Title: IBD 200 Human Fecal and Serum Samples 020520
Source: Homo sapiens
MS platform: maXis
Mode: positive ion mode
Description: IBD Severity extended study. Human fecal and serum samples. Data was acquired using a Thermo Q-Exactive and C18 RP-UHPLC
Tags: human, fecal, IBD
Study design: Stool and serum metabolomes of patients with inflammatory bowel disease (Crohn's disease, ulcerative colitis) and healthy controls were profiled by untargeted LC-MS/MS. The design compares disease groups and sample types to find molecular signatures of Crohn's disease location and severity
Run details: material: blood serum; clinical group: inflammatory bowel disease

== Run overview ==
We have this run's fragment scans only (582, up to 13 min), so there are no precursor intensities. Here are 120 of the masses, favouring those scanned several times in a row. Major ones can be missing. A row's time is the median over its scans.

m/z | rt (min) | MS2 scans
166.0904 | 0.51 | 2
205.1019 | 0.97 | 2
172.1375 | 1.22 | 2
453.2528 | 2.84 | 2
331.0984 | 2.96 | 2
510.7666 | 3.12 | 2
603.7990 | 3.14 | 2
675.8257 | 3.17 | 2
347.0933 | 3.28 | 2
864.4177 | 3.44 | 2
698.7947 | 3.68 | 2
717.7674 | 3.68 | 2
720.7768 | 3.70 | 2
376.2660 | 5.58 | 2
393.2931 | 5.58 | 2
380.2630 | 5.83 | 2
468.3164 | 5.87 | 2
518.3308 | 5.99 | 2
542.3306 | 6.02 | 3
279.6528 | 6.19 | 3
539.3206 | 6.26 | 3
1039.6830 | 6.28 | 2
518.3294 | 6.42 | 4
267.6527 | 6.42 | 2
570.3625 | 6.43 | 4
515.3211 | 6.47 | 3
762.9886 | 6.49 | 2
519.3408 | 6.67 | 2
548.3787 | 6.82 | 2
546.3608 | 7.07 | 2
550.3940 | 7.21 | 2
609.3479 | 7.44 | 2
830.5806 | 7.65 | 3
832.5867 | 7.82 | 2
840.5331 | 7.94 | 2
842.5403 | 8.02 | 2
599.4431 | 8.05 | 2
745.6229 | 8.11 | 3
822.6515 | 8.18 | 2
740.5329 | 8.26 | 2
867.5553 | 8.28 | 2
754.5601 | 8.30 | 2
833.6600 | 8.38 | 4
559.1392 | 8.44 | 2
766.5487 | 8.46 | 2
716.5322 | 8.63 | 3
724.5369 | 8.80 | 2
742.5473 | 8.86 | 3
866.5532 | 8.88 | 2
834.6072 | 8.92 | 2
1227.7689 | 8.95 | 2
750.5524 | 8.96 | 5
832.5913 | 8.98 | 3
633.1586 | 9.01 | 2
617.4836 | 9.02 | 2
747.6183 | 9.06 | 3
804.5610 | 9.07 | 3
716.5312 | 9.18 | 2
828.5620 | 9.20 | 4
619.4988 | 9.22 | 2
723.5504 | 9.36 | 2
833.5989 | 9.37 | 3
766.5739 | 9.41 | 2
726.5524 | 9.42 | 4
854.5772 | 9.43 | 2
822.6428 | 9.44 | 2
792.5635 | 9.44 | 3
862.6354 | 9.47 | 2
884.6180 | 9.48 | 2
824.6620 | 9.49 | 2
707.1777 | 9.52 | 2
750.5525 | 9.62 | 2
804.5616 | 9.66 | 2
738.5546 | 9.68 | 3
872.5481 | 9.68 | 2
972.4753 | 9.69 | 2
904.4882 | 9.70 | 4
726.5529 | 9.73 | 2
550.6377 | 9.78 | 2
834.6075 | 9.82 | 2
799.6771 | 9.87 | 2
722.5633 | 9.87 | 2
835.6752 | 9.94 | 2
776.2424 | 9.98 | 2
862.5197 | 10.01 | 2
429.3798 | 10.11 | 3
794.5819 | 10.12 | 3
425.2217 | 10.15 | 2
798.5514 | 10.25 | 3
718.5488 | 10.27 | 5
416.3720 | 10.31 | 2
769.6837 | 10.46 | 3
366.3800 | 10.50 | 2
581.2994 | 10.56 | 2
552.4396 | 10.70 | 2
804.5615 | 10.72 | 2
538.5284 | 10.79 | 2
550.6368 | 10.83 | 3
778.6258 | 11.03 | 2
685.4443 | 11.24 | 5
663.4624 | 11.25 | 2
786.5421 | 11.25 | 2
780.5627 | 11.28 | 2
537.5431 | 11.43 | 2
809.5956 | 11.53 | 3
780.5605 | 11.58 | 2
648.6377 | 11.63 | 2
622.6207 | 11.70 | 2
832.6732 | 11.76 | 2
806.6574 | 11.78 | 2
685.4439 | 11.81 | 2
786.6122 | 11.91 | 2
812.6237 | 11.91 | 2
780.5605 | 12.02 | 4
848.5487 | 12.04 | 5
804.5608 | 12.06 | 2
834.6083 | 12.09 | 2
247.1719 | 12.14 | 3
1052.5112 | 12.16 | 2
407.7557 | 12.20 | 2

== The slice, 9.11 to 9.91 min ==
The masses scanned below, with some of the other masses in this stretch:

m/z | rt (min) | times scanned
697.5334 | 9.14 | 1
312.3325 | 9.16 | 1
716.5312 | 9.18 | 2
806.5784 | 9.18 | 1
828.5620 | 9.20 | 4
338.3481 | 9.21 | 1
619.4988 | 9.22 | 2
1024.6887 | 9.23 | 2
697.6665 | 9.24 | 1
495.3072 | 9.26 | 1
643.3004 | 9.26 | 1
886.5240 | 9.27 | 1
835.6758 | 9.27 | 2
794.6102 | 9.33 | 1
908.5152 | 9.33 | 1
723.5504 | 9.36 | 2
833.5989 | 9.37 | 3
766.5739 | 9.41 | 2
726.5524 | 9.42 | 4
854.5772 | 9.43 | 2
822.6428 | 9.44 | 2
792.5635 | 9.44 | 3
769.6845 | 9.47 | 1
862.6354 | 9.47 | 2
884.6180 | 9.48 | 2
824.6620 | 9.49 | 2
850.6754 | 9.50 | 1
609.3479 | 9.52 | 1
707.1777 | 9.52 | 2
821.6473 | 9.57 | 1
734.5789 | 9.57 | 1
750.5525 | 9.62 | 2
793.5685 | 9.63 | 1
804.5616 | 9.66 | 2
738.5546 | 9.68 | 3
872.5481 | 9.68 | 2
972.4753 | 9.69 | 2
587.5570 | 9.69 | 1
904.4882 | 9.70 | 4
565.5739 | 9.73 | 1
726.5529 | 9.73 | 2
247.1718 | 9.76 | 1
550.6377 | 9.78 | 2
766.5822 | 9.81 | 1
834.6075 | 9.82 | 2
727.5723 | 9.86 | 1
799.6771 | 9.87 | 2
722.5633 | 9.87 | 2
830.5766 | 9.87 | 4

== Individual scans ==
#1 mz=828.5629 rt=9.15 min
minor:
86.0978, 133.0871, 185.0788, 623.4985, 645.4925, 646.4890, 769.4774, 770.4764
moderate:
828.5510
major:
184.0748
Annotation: Best ion formula, uncertain: C48H79NO8P+.

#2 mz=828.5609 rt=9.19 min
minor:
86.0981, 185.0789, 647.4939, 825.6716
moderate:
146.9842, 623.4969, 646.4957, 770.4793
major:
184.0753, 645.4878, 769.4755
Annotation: Best ion formula, uncertain: C46H80NNaO8P+. This scan alone may not settle the call.

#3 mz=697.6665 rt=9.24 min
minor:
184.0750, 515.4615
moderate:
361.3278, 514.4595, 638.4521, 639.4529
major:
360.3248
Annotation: Best ion formula, uncertain: C44H86N2NaO2+. This ion alone may not settle the call.

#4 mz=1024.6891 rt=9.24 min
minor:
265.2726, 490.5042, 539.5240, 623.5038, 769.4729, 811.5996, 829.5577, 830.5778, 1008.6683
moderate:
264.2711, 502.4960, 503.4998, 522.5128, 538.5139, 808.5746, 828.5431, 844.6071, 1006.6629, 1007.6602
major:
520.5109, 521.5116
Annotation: Neutral losses: NH3 to 1007.6602. Composition C52H98NO18+; not identified further. This scan alone may not settle the call. Much of the strong signal is not assigned to this ion.

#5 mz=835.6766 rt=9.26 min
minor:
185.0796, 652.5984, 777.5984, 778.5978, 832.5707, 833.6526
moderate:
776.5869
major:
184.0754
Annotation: Composition C47H93N2NaO6P+; not identified further. This scan alone may not settle the call.

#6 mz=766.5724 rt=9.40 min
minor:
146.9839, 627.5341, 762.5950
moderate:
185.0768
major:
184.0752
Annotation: Assigned product ions: 627.5341 C41H71O4+, 146.9839 C4H4O4P+. Composition C44H81NO7P+; not identified further.

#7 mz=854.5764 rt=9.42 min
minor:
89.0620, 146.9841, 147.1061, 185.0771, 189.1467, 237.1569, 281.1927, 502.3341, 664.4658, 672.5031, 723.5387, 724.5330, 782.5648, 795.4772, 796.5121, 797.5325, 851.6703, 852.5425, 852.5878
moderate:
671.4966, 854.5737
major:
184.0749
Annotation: Peaks explained: 664.4658 C38H67NO6P+, 189.1467 C10H21O3+, 146.9841 C4H4O4P+. Best ion formula, uncertain: C50H81NO8P+.

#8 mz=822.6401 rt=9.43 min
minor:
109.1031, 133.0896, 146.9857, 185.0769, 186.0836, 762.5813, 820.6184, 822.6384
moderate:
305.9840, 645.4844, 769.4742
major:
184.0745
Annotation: Tentatively the lipid PC O-40:5 (C48H88NO7P, [M+H]+). This scan alone may not settle the call.

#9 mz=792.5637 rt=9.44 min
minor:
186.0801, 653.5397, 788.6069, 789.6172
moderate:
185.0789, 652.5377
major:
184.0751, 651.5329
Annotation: [M+H]+ of PE 40:6, C45H78NO8P.

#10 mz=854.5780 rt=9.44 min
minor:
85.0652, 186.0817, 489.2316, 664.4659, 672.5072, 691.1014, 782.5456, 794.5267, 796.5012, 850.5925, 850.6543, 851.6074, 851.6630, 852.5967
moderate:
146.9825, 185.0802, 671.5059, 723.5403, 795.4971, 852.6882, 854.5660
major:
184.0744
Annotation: Neutral losses: C3H9N to 795.4971. Best ion formula, uncertain: C50H81NO8P+. This scan alone may not settle the call.

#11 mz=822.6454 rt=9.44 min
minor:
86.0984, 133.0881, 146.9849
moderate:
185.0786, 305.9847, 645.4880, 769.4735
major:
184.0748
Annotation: Peaks explained: 645.4880 C36H70O7P+, 146.9849 C4H4O4P+. Likely the lipid PC O-40:5 (C48H88NO7P, [M+H]+).

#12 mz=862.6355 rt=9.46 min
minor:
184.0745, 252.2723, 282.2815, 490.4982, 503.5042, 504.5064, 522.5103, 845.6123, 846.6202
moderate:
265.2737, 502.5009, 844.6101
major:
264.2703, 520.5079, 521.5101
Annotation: Tentatively the lipid Hex2Cer 34:1;O2 (C46H87NO13, [M+H]+). This scan alone may not settle the call.

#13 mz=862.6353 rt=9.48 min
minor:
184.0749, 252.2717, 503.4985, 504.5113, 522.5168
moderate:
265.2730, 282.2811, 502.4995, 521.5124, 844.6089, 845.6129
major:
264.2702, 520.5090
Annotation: Neutral losses: NH3 to 845.6129. C46H88NO13+; most likely C46H87NO13 as [M+H]+. No structure assigned. Class: Sphingolipids. This scan alone may not settle the call.

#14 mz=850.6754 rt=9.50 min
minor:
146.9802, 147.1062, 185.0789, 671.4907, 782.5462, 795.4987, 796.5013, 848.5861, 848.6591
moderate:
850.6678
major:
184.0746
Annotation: Best ion formula, uncertain: C50H93NO7P+.

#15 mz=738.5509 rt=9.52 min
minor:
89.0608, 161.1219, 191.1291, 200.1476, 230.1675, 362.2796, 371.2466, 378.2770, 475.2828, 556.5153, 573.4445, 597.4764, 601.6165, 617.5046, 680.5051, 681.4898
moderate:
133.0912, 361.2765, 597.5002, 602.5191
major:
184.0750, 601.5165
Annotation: Best ion formula, uncertain: C42H77NO7P+. This scan alone may not settle the call.

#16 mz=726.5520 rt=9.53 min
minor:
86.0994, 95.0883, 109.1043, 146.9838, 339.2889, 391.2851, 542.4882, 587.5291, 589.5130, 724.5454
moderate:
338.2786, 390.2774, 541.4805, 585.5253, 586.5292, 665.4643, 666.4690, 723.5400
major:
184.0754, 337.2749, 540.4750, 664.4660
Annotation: Assigned ions: 664.4660 C38H67NO6P+, 337.2749 C21H37O3+, 184.0754 C12H10NO+. Composition C41H77NO7P+; not identified further. Class: Glycerophospholipids.

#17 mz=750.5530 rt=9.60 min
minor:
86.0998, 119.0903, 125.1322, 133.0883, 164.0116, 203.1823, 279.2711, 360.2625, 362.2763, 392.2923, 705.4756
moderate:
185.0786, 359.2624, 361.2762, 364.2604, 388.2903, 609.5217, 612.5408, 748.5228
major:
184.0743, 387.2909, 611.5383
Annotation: Assigned ions: 387.2909 C25H39O3+, 360.2625 C19H39NO3P+, 279.2711 C19H35O+, 125.1322 C9H17+. Composition C43H77NO7P+; not identified further. Class: Glycerophospholipids.

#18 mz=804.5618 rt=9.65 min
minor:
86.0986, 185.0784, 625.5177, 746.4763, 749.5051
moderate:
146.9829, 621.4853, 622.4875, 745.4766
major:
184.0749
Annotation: Tentatively the lipid PC 38:7 (C46H78NO8P, [M+H]+). This scan alone may not settle the call.

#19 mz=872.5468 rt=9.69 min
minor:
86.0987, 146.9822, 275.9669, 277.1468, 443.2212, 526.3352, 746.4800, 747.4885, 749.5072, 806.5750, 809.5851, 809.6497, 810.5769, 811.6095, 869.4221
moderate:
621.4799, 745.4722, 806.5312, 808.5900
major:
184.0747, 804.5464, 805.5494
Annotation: Best ion formula, uncertain: C47H80NNaO10P+. This ion alone may not settle the call.

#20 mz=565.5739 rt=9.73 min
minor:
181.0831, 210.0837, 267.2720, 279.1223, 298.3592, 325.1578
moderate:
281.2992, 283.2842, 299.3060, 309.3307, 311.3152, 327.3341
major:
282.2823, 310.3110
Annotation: [M+H]+ of C36H72N2O2; probably N-[2-(hexadecanoylamino)ethyl]octadecanamide, CCCCCCCCCCCCCCCCCC(=O)NCCNC(=O)CCCCCCCCCCCCCCC or a near isomer.

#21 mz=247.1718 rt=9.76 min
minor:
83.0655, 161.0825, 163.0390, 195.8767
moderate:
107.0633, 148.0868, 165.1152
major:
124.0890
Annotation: Best ion formula, uncertain: C16H23O2+.

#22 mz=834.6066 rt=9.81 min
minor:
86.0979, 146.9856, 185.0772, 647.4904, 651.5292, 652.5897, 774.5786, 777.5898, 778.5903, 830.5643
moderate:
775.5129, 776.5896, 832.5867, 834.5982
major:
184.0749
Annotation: Fragment formulas: 776.5896 C46H83NO6P+, 146.9856 C4H4O4P+, 86.0979 C5H12N+. Likely the lipid PC 40:6 (C48H84NO8P, [M+H]+).

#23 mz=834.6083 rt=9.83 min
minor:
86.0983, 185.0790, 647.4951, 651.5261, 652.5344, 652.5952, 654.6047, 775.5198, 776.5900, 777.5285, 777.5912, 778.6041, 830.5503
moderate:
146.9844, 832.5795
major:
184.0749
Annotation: Peaks explained: 776.5900 C46H83NO6P+, 775.5198 C45H76O8P+, 146.9844 C4H4O4P+. Likely the lipid PC 40:6 (C48H84NO8P, [M+H]+).

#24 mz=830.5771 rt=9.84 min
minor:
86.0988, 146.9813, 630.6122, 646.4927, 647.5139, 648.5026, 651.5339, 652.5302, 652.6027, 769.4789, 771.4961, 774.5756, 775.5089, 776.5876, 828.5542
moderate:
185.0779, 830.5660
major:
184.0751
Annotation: Fragment formulas: 774.5756 C46H81NO6P+, 771.4961 C45H72O8P+, 652.6027 C44H78NO2+. C48H81NO8P+; most likely C48H80NO8P as [M+H]+. No structure assigned. Class: Glycerophospholipids.

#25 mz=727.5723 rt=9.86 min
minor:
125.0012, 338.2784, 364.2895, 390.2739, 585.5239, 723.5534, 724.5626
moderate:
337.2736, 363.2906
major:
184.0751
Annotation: Tentatively the lipid SM 36:3;O2 (C41H79N2O6P, [M+H]+). This scan alone may not settle the call.

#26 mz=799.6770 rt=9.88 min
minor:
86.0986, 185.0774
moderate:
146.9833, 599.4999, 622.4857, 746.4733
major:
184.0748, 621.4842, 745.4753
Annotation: Best ion formula, uncertain: C46H92N2O6P+. This scan alone may not settle the call. Much of the strong signal is not assigned to this ion.

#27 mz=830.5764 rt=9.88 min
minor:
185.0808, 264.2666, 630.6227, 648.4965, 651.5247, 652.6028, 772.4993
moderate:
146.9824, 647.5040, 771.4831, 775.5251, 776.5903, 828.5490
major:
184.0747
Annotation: Peaks explained: 775.5251 C45H76O8P+, 652.6028 C44H78NO2+, 264.2666 C18H34N+, 146.9824 C4H4O4P+. Best ion formula, uncertain: C48H81NO8P+.

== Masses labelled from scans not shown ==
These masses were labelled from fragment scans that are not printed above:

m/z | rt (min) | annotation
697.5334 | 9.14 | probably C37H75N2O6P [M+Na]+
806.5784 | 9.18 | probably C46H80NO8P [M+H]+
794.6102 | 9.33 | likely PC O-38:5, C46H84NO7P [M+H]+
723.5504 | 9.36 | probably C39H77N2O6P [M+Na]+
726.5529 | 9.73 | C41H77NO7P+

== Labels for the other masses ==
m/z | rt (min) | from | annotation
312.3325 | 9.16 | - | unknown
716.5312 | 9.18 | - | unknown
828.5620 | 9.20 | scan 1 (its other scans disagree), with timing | tentatively C48H79NO8P+, though it may just be [M+Na]+ of the molecule that gives 806.5784 (C46H80NO8P)
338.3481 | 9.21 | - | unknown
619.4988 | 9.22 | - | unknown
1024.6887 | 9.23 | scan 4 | probably C52H98NO18+ (the spectrum may be mixed)
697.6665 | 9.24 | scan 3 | tentatively C44H86N2NaO2+
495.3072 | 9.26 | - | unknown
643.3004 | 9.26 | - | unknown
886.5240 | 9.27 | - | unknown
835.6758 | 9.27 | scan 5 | probably C47H93N2NaO6P+
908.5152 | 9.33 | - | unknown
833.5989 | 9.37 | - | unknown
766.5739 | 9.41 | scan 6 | C44H81NO7P+
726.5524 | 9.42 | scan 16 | C41H77NO7P+
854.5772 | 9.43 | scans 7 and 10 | tentatively C50H81NO8P+
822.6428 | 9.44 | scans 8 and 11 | likely PC O-40:5, C48H88NO7P [M+H]+
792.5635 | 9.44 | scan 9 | PE 40:6, C45H78NO8P [M+H]+
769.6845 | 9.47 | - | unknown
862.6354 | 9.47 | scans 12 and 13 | tentatively Hex2Cer 34:1;O2, C46H87NO13 [M+H]+
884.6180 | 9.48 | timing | probably [M+Na]+ of the molecule that gives 862.6354 (tentatively Hex2Cer 34:1;O2)
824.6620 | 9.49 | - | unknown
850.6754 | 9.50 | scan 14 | tentatively C50H93NO7P+
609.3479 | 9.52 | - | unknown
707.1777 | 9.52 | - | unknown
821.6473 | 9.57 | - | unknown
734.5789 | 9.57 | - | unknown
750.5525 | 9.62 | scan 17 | C43H77NO7P+
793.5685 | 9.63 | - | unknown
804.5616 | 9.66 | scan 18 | tentatively PC 38:7, C46H78NO8P [M+H]+
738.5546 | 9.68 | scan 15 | tentatively C42H77NO7P+
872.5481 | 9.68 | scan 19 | tentatively C47H80NNaO10P+
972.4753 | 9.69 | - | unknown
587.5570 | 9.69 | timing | probably [M+Na]+ of the molecule that gives 565.5739 (likely N-[2-(hexadecanoylamino)ethyl]octadecanamide or an isomer), usually a lab contaminant
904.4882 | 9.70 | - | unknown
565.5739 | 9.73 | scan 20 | likely N-[2-(hexadecanoylamino)ethyl]octadecanamide or an isomer, C36H72N2O2 [M+H]+, usually a lab contaminant
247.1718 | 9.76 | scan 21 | tentatively C16H23O2+
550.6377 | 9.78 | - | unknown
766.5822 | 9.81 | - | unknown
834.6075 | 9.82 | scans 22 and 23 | likely PC 40:6, C48H84NO8P [M+H]+
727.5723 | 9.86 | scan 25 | tentatively SM 36:3;O2, C41H79N2O6P [M+H]+
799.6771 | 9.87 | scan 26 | tentatively C46H92N2O6P+ (the spectrum may be mixed)
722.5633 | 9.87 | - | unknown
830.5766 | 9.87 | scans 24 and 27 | probably C48H80NO8P [M+H]+

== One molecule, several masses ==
- At 9.47 min, 2 masses probably come from one molecule, tentatively Hex2Cer 34:1;O2 (C46H87NO13): 862.6354 [M+H]+ and 884.6180 [M+Na]+.
- At 9.73 min, 2 masses probably come from one molecule, likely N-[2-(hexadecanoylamino)ethyl]octadecanamide or an isomer (C36H72N2O2), usually a lab contaminant: 565.5739 [M+H]+ and 587.5570 [M+Na]+.